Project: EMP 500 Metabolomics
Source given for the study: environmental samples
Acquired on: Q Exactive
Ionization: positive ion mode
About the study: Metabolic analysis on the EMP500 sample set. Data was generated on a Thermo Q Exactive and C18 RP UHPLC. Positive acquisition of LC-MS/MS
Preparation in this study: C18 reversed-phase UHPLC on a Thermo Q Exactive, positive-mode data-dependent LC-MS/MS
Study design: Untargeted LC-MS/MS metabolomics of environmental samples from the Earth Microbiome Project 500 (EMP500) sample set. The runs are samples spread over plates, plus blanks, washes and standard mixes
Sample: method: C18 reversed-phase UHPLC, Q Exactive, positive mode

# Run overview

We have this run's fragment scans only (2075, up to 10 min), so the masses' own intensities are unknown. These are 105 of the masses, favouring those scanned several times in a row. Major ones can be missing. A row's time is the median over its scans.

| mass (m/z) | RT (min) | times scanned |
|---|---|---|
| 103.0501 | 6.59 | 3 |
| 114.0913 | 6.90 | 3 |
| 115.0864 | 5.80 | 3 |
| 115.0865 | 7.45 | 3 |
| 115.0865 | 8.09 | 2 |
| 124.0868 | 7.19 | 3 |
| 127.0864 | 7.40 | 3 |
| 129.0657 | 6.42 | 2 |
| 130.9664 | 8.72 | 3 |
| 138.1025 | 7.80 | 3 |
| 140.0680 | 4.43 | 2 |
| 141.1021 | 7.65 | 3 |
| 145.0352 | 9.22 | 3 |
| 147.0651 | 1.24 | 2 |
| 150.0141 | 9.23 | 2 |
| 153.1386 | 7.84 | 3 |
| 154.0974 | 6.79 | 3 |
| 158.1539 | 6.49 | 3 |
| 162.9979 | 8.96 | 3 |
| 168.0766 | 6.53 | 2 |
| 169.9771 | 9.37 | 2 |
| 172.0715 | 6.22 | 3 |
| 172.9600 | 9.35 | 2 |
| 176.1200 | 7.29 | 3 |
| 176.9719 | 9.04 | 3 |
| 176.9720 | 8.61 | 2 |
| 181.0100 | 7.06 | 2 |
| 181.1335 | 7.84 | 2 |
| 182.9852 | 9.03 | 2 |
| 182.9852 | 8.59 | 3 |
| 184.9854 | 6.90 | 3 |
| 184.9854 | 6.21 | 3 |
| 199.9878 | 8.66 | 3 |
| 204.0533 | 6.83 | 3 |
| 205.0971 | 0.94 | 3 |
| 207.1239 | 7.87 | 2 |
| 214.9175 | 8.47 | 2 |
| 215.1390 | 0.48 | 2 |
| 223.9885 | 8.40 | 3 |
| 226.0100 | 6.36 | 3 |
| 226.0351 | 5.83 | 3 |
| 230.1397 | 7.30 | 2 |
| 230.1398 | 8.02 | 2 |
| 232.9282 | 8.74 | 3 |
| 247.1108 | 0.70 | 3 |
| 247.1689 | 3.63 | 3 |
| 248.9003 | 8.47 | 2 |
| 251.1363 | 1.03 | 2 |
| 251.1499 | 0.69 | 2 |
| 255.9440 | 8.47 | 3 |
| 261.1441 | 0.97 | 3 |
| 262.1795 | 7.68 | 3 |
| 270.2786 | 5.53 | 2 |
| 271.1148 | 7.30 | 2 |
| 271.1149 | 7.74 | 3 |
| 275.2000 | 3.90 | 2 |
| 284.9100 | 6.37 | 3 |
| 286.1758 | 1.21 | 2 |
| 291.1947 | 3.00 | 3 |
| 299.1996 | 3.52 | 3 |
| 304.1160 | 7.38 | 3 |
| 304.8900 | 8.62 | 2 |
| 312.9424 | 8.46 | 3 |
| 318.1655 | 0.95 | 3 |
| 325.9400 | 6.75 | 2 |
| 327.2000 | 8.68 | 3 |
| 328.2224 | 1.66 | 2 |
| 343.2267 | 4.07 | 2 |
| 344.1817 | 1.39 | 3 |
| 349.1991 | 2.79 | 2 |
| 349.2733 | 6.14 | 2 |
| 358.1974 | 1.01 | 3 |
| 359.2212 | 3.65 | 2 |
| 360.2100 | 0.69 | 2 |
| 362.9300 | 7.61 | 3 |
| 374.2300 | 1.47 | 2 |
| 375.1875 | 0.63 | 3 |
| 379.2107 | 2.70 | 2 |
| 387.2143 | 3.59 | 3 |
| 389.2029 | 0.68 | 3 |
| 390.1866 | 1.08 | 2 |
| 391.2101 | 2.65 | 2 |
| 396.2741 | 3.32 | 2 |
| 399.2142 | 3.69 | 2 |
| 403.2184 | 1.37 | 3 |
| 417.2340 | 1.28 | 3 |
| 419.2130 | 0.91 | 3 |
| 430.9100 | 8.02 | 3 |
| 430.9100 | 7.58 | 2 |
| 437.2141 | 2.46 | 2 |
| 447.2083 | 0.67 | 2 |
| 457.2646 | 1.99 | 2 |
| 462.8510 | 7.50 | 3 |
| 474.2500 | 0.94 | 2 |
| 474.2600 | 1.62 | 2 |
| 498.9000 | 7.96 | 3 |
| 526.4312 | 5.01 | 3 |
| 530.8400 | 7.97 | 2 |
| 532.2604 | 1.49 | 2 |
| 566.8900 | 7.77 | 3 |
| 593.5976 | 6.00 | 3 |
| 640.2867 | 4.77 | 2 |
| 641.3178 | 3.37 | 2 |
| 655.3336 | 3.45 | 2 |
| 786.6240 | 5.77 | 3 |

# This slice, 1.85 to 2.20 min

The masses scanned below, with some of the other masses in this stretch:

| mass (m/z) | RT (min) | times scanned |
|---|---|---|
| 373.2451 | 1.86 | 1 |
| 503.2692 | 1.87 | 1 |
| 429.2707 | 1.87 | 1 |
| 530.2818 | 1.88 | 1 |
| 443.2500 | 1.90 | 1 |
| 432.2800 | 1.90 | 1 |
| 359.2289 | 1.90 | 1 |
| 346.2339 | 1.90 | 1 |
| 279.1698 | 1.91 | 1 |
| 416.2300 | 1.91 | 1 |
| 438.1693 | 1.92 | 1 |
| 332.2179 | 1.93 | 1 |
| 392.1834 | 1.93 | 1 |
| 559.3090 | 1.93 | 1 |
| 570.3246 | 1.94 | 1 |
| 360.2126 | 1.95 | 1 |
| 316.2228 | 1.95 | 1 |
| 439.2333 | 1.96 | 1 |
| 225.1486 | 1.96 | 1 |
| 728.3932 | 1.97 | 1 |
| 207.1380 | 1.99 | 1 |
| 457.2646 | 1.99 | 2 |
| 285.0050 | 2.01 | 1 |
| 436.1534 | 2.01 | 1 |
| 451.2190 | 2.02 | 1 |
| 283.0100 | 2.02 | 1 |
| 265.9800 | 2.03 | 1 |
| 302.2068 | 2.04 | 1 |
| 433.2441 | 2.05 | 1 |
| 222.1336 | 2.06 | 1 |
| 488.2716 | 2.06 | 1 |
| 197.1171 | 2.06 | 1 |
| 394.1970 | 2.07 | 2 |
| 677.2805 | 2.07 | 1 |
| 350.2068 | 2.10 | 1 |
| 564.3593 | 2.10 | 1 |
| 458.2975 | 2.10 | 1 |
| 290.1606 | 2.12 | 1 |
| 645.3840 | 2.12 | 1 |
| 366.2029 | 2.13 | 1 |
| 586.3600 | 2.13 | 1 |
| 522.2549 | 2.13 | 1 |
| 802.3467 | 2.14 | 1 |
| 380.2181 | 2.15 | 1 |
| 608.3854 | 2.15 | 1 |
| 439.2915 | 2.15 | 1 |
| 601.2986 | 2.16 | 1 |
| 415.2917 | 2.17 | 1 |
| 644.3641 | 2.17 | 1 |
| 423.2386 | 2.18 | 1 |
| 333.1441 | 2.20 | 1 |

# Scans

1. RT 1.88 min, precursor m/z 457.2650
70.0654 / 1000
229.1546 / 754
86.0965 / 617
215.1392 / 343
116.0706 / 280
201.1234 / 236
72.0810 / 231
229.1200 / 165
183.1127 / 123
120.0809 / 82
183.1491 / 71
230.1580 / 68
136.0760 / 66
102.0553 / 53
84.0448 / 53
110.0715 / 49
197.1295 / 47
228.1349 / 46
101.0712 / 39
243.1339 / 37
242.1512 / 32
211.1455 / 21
Composition C21H37N4O7+; not identified further.
Peak formulas, by exact mass: 70.0654 C4H8N+ | 72.0810 C4H10N+ | 84.0448 C4H6NO+ | 86.0965 C5H12N+ | 102.0553 C4H8NO2+ | 110.0715 C5H8N3+ | 116.0706 C5H10NO2+ | 120.0809 C8H10N+ | 136.0760 C8H10NO+ | 183.1127 C9H15N2O2+ | 183.1491 C10H19N2O+ | 197.1295 C10H17N2O2+ | 201.1234 C9H17N2O3+ | 215.1392 C10H19N2O3+ | 228.1349 C10H18N3O3+ | 229.1200 C13H15N3O+• | 229.1546 C11H21N2O3+

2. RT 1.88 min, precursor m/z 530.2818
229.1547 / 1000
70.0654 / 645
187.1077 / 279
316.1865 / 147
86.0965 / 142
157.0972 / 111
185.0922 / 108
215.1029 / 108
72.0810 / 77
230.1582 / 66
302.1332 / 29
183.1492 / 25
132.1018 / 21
Likely formula C23H39N5O9 ([M+H]+, ion C23H40N5O9+). Likely class: Polypeptides.
Peak formulas, by exact mass: 70.0654 C4H8N+ | 72.0810 C4H10N+ | 86.0965 C5H12N+ | 157.0972 C7H13N2O2+ | 185.0922 C8H13N2O3+ | 187.1077 C8H15N2O3+ | 215.1029 C9H15N2O4+ | 229.1547 C11H21N2O3+ | 316.1865 C14H26N3O5+

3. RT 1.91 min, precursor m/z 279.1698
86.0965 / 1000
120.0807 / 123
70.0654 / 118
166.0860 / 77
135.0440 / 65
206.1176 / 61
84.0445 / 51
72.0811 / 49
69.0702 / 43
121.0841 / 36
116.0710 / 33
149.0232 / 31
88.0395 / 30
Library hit: H-Leu-Phe-OH; C15H22N2O3; [M+H]+; CC(C)CC(N)C(=O)NC(Cc1ccccc1)C(=O)O. Stereochemistry is not determined. Class: Organic acids and derivatives / Carboxylic acids and derivatives.
Peak formulas, by exact mass: 69.0702 C5H9+ | 70.0654 C4H8N+ | 72.0811 C4H10N+ | 84.0445 C4H6NO+ | 86.0965 C5H12N+ | 88.0395 C3H6NO2+ | 116.0710 C5H10NO2+ | 120.0807 C8H10N+ | 149.0232 C8H5O3+ | 166.0860 C9H12NO2+

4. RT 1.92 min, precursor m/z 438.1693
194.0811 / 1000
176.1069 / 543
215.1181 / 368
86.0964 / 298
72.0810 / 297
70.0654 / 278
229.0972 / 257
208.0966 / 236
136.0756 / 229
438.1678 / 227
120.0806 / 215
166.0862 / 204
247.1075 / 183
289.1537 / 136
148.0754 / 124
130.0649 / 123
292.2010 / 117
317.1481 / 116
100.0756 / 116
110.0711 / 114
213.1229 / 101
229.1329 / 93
Likely formula C20H27N3O6S ([M+H]+, ion C20H28N3O6S+).
Chance of each structure for C20H27N3O6S [M+H]+: CCc1c(C(=O)Nc2cc(S(=O)(=O)N(CC)CC)ccc2O)[nH]c(C)c1C(=O)CO, p=0.31 | other, p=0.69
Peak formulas, by exact mass: 70.0654 C4H8N+ | 72.0810 C4H10N+ | 86.0964 C5H12N+ | 100.0756 C5H10NO+ | 110.0711 C5H8N3+ | 120.0806 C8H10N+ | 130.0649 C9H8N+ | 136.0756 C8H10NO+ | 148.0754 C9H10NO+ | 166.0862 C9H12NO2+ | 176.1069 C11H14NO+ | 194.0811 C10H12NO3+ | 208.0966 C11H14NO3+ | 213.1229 C10H17N2O3+ | 215.1181 C13H15N2O+ | 229.0972 C13H13N2O2+ | 229.1329 C14H17N2O+ | 247.1075 C13H15N2O3+ | 289.1537 C16H21N2O3+ | 292.2010 C16H26N3O2+ | 317.1481 C17H21N2O4+ | 438.1678 C20H28N3O6S+ precursor

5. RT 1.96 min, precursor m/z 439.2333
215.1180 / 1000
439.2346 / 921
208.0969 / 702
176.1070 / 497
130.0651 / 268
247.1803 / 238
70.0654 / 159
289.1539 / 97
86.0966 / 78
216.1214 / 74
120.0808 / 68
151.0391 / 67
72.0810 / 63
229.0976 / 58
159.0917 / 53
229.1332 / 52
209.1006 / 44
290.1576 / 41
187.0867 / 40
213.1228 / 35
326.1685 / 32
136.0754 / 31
Likely formula C24H30N4O4 ([M+H]+, ion C24H31N4O4+).
Peak formulas, by exact mass: 70.0654 C4H8N+ | 72.0810 C4H10N+ | 86.0966 C5H12N+ | 120.0808 C8H10N+ | 130.0651 C9H8N+ | 151.0391 C8H7O3+ | 159.0917 C10H11N2+ | 176.1070 C11H14NO+ | 187.0867 C11H11N2O+ | 208.0969 C11H14NO3+ | 215.1180 C13H15N2O+ | 229.0976 C13H13N2O2+ | 229.1332 C14H17N2O+ | 247.1803 C15H23N2O+ | 289.1539 C16H21N2O3+ | 439.2346 C24H31N4O4+ precursor

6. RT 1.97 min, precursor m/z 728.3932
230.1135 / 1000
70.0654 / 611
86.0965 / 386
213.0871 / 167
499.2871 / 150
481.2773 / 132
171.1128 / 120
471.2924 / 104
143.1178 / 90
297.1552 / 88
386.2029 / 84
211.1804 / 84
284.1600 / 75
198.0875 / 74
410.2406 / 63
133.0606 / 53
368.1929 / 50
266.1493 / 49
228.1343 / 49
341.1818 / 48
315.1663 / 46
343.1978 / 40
Fragments with one fitting formula: 86.0965 C5H12N+, 70.0654 C4H8N+.

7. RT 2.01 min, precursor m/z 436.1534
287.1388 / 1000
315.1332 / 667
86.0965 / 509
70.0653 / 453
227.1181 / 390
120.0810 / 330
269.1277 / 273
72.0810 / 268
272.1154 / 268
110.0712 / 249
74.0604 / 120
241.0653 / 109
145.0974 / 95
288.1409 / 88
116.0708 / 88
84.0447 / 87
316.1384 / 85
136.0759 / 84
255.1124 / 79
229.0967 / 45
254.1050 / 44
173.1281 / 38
Ranked ion formulas (unconfirmed): C20H26N3O6S+, score 0.56. Top candidate: [M+H]+ of C20H25N3O6S. If C20H26N3O6S+: assigned product ions: 315.1332 C17H19N2O4+, 287.1388 C16H19N2O3+, 269.1277 C16H17N2O2+, 255.1124 C15H15N2O2+, 254.1050 C9H20NO5S+, 229.0967 C13H13N2O2+, 227.1181 C14H15N2O+, 145.0974 C6H13N2O2+, 136.0759 C8H10NO+, 120.0810 C8H10N+, 116.0708 C5H10NO2+, 110.0712 C5H8N3+, 86.0965 C5H12N+, 84.0447 C4H6NO+, 74.0604 C3H8NO+, 72.0810 C4H10N+, 70.0653 C4H8N+.

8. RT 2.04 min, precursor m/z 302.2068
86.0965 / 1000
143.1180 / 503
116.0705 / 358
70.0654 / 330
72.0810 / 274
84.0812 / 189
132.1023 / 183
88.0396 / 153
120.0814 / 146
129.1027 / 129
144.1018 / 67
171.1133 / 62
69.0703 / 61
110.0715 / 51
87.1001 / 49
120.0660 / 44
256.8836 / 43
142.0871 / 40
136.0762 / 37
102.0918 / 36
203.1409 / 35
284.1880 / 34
Likely formula C14H27N3O4 ([M+H]+, ion C14H28N3O4+).
Peak formulas, by exact mass: 69.0703 C5H9+ | 70.0654 C4H8N+ | 72.0810 C4H10N+ | 84.0812 C5H10N+ | 86.0965 C5H12N+ | 88.0396 C3H6NO2+ | 110.0715 C5H8N3+ | 116.0705 C5H10NO2+ | 120.0660 C4H10NO3+ | 120.0814 C8H10N+ | 129.1027 C6H13N2O+ | 132.1023 C6H14NO2+ | 142.0871 C7H12NO2+ | 143.1180 C7H15N2O+ | 144.1018 C7H14NO2+ | 171.1133 C8H15N2O2+

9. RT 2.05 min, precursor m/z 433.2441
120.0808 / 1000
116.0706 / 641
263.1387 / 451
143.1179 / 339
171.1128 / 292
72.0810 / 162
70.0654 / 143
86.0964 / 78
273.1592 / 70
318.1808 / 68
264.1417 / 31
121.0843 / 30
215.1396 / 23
Likely formula C22H32N4O5 ([M+H]+, ion C22H33N4O5+). Likely class: Polypeptides.
Chance of each structure for C22H32N4O5 [M+H]+: CC(N)C(=O)NC(C(=O)NC(Cc1ccccc1)C(=O)N1CCCC1C(=O)O)C(C)C (in silico), p=0.14 | other, p=0.86
Peak formulas, by exact mass: 70.0654 C4H8N+ | 72.0810 C4H10N+ | 86.0964 C5H12N+ | 116.0706 C5H10NO2+ | 120.0808 C8H10N+ | 143.1179 C7H15N2O+ | 171.1128 C8H15N2O2+ | 263.1387 C14H19N2O3+ | 273.1592 C16H21N2O2+ | 318.1808 C17H24N3O3+

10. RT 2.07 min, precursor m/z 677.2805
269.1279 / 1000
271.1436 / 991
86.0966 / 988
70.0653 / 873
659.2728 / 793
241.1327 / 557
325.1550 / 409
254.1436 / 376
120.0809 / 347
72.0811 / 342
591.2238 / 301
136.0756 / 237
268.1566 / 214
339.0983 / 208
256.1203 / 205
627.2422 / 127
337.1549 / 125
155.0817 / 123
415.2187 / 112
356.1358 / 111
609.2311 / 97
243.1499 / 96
Precursor loses H2O to 659.2728. Fragments with one fitting formula: 155.0817 C7H11N2O2+, 120.0809 C8H10N+, 86.0966 C5H12N+, 72.0811 C4H10N+, 70.0653 C4H8N+. Ranked ion formulas (unconfirmed): C27H45N6O12S+, score 0.21; C35H41N4O10+, score 0.15.

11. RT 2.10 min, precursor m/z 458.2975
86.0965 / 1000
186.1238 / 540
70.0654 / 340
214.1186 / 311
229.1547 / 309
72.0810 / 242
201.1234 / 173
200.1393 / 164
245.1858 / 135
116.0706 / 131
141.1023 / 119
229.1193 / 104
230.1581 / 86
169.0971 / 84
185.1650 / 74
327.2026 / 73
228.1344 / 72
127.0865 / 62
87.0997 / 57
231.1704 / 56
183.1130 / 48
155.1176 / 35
Likely formula C21H39N5O6 ([M+H]+, ion C21H40N5O6+).
Peak formulas, by exact mass: 70.0654 C4H8N+ | 72.0810 C4H10N+ | 86.0965 C5H12N+ | 116.0706 C5H10NO2+ | 127.0865 C6H11N2O+ | 141.1023 C7H13N2O+ | 169.0971 C8H13N2O2+ | 183.1130 C9H15N2O2+ | 185.1650 C10H21N2O+ | 186.1238 C8H16N3O2+ | 200.1393 C9H18N3O2+ | 201.1234 C9H17N2O3+ | 214.1186 C9H16N3O3+ | 228.1344 C10H18N3O3+ | 229.1193 C10H17N2O4+ | 229.1547 C11H21N2O3+ | 231.1704 C11H23N2O3+ | 245.1858 C12H25N2O3+ | 327.2026 C15H27N4O4+

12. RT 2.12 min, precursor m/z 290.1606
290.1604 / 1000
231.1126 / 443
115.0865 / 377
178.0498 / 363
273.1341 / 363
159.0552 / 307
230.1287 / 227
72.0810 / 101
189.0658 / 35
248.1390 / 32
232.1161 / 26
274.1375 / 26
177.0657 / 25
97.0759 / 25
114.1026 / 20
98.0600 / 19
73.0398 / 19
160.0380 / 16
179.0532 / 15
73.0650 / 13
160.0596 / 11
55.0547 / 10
Likely formula C14H19N5O2 ([M+H]+, ion C14H20N5O2+).
Peak formulas, by exact mass: 72.0810 C4H10N+ | 73.0398 C2H5N2O+ | 97.0759 C5H9N2+ | 98.0600 C5H8NO+ | 114.1026 C5H12N3+ | 115.0865 C5H11N2O+ | 159.0552 C9H7N2O+ | 177.0657 C9H9N2O2+ | 189.0658 C10H9N2O2+ | 230.1287 C13H16N3O+ (CH4N2O lost) | 231.1126 C13H15N2O2+ (CH5N3 lost) | 248.1390 C13H18N3O2+ (CH2N2 lost) | 273.1341 C14H17N4O2+ (NH3 lost) | 290.1604 C14H20N5O2+ precursor

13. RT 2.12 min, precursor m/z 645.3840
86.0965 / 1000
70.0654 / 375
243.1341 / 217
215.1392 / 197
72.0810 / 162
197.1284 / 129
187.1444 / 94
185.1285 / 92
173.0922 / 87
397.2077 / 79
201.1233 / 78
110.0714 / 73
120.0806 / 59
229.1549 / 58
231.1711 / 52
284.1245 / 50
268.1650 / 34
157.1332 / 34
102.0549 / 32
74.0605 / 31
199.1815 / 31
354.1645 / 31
Likely formula C34H52N4O8 ([M+H]+, ion C34H53N4O8+).
Chance of each structure for C34H52N4O8 [M+H]+: CCN(CC)CCNC1=C2CC(C)CC(OC)C(O)C(C)C=C(C)C(OC(N)=O)C(OC)C=CC=C(C)C(=O)NC(=CC1=O)C2=O, p=0.43 | CCN(CC)CCNC1=C2CC(C)CC(OC)C(O)C(C)C=C3C(OC)C(CCC=C(C)C(=O)NC(=CC1=O)C2=O)C3OC(N)=O, p=0.04 | other, p=0.53
Peak formulas, by exact mass: 70.0654 C4H8N+ | 72.0810 C4H10N+ | 86.0965 C5H12N+ | 110.0714 C5H8N3+ | 120.0806 C8H10N+ | 173.0922 C7H13N2O3+ | 185.1285 C9H17N2O2+ | 187.1444 C9H19N2O2+ | 197.1284 C10H17N2O2+ | 201.1233 C9H17N2O3+ | 215.1392 C10H19N2O3+ | 229.1549 C11H21N2O3+ | 231.1711 C11H23N2O3+ | 243.1341 C11H19N2O4+ | 284.1245 C12H18N3O5+ | 397.2077 C18H29N4O6+

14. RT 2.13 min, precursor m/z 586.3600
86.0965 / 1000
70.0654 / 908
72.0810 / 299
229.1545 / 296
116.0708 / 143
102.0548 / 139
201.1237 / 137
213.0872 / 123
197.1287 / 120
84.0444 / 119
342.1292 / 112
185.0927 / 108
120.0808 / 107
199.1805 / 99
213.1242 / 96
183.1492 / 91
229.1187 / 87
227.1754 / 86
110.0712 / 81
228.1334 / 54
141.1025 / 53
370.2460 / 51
Likely formula C31H47N5O6 ([M+H]+, ion C31H48N5O6+).
Peak formulas, by exact mass: 70.0654 C4H8N+ | 72.0810 C4H10N+ | 84.0444 C4H6NO+ | 86.0965 C5H12N+ | 102.0548 C4H8NO2+ | 110.0712 C5H8N3+ | 116.0708 C5H10NO2+ | 120.0808 C8H10N+ | 141.1025 C7H13N2O+ | 183.1492 C10H19N2O+ | 185.0927 C8H13N2O3+ | 197.1287 C10H17N2O2+ | 199.1805 C11H23N2O+ | 201.1237 C9H17N2O3+ | 213.0872 C9H13N2O4+ | 213.1242 C10H17N2O3+ | 227.1754 C12H23N2O2+ | 228.1334 C10H18N3O3+ | 229.1187 C10H17N2O4+ | 229.1545 C11H21N2O3+ | 370.2460 C17H32N5O4+

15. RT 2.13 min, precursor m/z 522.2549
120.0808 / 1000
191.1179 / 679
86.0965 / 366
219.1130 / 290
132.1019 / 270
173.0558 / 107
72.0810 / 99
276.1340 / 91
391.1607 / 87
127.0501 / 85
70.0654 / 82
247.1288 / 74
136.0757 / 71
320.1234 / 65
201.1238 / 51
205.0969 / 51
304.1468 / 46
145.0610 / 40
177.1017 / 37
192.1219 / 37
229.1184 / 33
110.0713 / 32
Likely formula C24H35N5O8 ([M+H]+, ion C24H36N5O8+).
Peak formulas, by exact mass: 70.0654 C4H8N+ | 72.0810 C4H10N+ | 86.0965 C5H12N+ | 120.0808 C8H10N+ | 127.0501 C5H7N2O2+ | 132.1019 C6H14NO2+ | 136.0757 C8H10NO+ | 173.0558 C6H9N2O4+ | 191.1179 C11H15N2O+ | 201.1238 C9H17N2O3+ | 205.0969 C11H13N2O2+ | 219.1130 C12H15N2O2+ | 247.1288 C10H19N2O5+ | 276.1340 C14H18N3O3+ | 304.1468 C7H22N5O8+ | 320.1234 C15H18N3O5+ | 391.1607 C18H23N4O6+

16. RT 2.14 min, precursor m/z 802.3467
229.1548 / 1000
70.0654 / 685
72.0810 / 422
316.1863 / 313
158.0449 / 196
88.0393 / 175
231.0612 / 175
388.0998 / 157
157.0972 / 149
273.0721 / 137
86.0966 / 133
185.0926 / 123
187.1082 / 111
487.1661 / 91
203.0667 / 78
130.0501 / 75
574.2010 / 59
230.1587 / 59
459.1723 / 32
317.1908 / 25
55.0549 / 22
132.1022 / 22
Fragments with one fitting formula: 157.0972 C7H13N2O2+, 130.0501 C5H8NO3+, 88.0393 C3H6NO2+, 86.0966 C5H12N+, 72.0810 C4H10N+, 70.0654 C4H8N+.

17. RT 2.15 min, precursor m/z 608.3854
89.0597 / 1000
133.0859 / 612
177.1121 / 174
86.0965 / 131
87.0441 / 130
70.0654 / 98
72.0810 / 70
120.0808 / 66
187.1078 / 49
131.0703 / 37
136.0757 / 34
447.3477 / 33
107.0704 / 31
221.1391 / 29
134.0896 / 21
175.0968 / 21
Composition C26H58NO14+; not identified further. Likely class: Organooxygen compounds.
Peak formulas, by exact mass: 87.0441 C4H7O2+ | 89.0597 C4H9O2+ | 133.0859 C6H13O3+ | 177.1121 C8H17O4+

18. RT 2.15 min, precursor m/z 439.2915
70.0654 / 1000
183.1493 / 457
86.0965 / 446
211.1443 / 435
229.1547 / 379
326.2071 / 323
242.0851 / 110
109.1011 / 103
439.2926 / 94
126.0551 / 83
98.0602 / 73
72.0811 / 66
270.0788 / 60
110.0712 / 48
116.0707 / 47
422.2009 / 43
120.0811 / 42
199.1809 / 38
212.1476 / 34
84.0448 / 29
Likely formula C22H38N4O5 ([M+H]+, ion C22H39N4O5+). Likely class: Polypeptides.
Chance of each structure for C22H38N4O5 [M+H]+: CC(C)CC(N)C(=O)N1CCCC1C(=O)N1CCCC1C(=O)NC(CC(C)C)C(=O)O, p=0.04 | CCC(C)C(NC(=O)C1CCCN1C(=O)C1CCCN1C(=O)C(N)CC(C)C)C(=O)O (in silico), p=0.04 | CCC(C)C(N)C(=O)N1CCCC1C(=O)N1CCCC1C(=O)NC(C(=O)O)C(C)CC (in silico), p=0.03 | CCC(C)C(N)C(=O)N1CCCC1C(=O)N1CCCC1C(=O)NC(CC(C)C)C(=O)O (in silico), p=0.03 | other, p=0.86
Peak formulas, by exact mass: 70.0654 C4H8N+ | 72.0811 C4H10N+ | 86.0965 C5H12N+ | 98.0602 C5H8NO+ | 109.1011 C8H13+ | 110.0712 C5H8N3+ | 116.0707 C5H10NO2+ | 120.0811 C8H10N+ | 126.0551 C6H8NO2+ | 183.1493 C10H19N2O+ | 211.1443 C11H19N2O2+ | 229.1547 C11H21N2O3+ | 326.2071 C16H28N3O4+ | 439.2926 C22H39N4O5+ precursor

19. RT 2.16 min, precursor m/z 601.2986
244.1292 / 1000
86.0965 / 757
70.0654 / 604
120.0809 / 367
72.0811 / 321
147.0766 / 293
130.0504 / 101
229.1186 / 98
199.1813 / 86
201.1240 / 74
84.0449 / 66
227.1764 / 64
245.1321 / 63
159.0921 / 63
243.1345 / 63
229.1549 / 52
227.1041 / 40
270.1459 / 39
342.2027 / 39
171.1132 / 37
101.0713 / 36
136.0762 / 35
Ion formula probably C29H41N6O8+. This ion alone may not settle the call.
Peak formulas, by exact mass: 70.0654 C4H8N+ | 72.0811 C4H10N+ | 84.0449 C4H6NO+ | 86.0965 C5H12N+ | 120.0809 C8H10N+ | 130.0504 C5H8NO3+ | 147.0766 C5H11N2O3+ | 159.0921 C10H11N2+ | 199.1813 C11H23N2O+ | 201.1240 C9H17N2O3+ | 227.1041 C11H11N6+ | 227.1764 C12H23N2O2+ | 229.1549 C11H21N2O3+ | 244.1292 C10H18N3O4+

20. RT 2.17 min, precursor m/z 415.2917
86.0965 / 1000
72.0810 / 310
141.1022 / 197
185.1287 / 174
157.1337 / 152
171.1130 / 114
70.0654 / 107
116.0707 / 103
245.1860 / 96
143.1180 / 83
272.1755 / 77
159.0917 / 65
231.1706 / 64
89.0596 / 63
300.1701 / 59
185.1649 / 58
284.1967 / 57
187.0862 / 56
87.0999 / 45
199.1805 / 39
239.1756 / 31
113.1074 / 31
Likely formula C20H38N4O5 ([M+H]+, ion C20H39N4O5+). Likely class: Polypeptides.
Chance of each structure for C20H38N4O5 [M+H]+: CCC(C)C(NC(=O)C(NC(=O)C(NC(=O)C(C)N)C(C)CC)C(C)C)C(=O)O (in silico), p=0.07 | CCC(C)C(NC(=O)C(C)N)C(=O)NC(C(=O)NC(CC(C)C)C(=O)O)C(C)C (in silico), p=0.03 | other, p=0.90
Peak formulas, by exact mass: 70.0654 C4H8N+ | 72.0810 C4H10N+ | 86.0965 C5H12N+ | 116.0707 C5H10NO2+ | 141.1022 C7H13N2O+ | 143.1180 C7H15N2O+ | 157.1337 C8H17N2O+ | 159.0917 C10H11N2+ | 171.1130 C8H15N2O2+ | 185.1287 C9H17N2O2+ | 185.1649 C10H21N2O+ | 187.0862 C11H11N2O+ | 231.1706 C11H23N2O3+ | 245.1860 C12H25N2O3+ | 284.1967 C14H26N3O3+

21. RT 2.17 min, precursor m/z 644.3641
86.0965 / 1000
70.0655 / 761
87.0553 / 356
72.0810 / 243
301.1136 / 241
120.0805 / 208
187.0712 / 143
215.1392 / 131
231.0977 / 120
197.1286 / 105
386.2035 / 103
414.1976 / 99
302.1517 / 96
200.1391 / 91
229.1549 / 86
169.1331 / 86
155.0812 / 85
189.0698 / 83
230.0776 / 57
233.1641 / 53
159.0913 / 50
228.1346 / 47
Ion formula probably C28H50N7O10+. This spectrum alone may not be enough to confirm it.
Peak formulas, by exact mass: 70.0655 C4H8N+ | 72.0810 C4H10N+ | 86.0965 C5H12N+ | 87.0553 C3H7N2O+ | 120.0805 C8H10N+ | 155.0812 C7H11N2O2+ | 159.0913 C10H11N2+ | 169.1331 C9H17N2O+ | 187.0712 C7H11N2O4+ | 189.0698 C15H9+ | 197.1286 C10H17N2O2+ | 200.1391 C9H18N3O2+ | 215.1392 C10H19N2O3+ | 228.1346 C10H18N3O3+ | 229.1549 C11H21N2O3+ | 233.1641 C14H21N2O+ | 414.1976 C17H28N5O7+

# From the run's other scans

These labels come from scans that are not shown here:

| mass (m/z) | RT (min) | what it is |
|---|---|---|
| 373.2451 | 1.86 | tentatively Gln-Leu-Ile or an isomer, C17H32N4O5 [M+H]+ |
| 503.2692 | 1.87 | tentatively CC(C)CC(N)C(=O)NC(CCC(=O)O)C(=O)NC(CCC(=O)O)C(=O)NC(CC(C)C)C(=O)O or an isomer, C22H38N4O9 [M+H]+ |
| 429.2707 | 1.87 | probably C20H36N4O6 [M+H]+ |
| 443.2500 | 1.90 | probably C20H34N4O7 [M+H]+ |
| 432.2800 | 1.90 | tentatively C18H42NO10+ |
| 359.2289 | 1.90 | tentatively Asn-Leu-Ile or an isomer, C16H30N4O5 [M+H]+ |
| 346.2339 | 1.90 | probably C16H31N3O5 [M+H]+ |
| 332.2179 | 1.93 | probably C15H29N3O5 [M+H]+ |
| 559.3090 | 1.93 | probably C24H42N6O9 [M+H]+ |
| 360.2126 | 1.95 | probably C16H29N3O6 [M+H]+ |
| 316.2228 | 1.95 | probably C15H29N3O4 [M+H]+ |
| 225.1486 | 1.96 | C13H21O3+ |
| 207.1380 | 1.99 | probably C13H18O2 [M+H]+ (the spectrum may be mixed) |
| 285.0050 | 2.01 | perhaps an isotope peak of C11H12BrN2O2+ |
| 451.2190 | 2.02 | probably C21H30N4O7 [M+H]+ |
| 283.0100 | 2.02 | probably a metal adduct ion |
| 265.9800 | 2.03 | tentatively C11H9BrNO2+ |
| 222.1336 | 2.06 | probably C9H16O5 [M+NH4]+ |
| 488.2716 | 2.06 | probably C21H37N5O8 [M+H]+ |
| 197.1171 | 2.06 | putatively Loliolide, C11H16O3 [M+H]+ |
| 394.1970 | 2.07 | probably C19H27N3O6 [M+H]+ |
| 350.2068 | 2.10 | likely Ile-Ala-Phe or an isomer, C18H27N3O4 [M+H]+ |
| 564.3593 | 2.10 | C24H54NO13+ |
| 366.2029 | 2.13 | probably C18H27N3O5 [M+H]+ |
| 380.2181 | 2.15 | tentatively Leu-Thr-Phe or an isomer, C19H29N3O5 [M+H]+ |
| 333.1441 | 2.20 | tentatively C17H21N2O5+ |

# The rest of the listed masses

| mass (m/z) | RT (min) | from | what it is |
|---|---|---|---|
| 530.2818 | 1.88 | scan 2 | probably C23H39N5O9 [M+H]+ |
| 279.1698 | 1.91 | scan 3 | putatively H-Leu-Phe-OH or an isomer, C15H22N2O3 [M+H]+ |
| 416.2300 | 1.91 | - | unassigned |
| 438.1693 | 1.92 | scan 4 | probably C20H27N3O6S [M+H]+ |
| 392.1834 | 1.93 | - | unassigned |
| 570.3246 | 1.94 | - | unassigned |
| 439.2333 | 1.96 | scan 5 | probably C24H30N4O4 [M+H]+ |
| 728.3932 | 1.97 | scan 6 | unassigned |
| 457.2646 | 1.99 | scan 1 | C21H37N4O7+ |
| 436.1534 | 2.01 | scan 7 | unassigned |
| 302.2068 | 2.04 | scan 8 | probably C14H27N3O4 [M+H]+ |
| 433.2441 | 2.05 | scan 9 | probably C22H32N4O5 [M+H]+ |
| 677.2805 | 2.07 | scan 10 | unassigned |
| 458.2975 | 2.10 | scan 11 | probably C21H39N5O6 [M+H]+ |
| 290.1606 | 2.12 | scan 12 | probably C14H19N5O2 [M+H]+ |
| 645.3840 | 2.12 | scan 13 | probably C34H52N4O8 [M+H]+ |
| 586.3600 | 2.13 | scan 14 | probably C31H47N5O6 [M+H]+ |
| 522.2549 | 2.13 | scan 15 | probably C24H35N5O8 [M+H]+ |
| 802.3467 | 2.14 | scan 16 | unassigned |
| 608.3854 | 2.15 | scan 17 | C26H58NO14+ |
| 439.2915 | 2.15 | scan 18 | probably C22H38N4O5 [M+H]+ |
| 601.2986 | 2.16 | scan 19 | tentatively C29H41N6O8+ |
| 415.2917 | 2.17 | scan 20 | probably C20H38N4O5 [M+H]+ |
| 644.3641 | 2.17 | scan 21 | tentatively C28H50N7O10+ |
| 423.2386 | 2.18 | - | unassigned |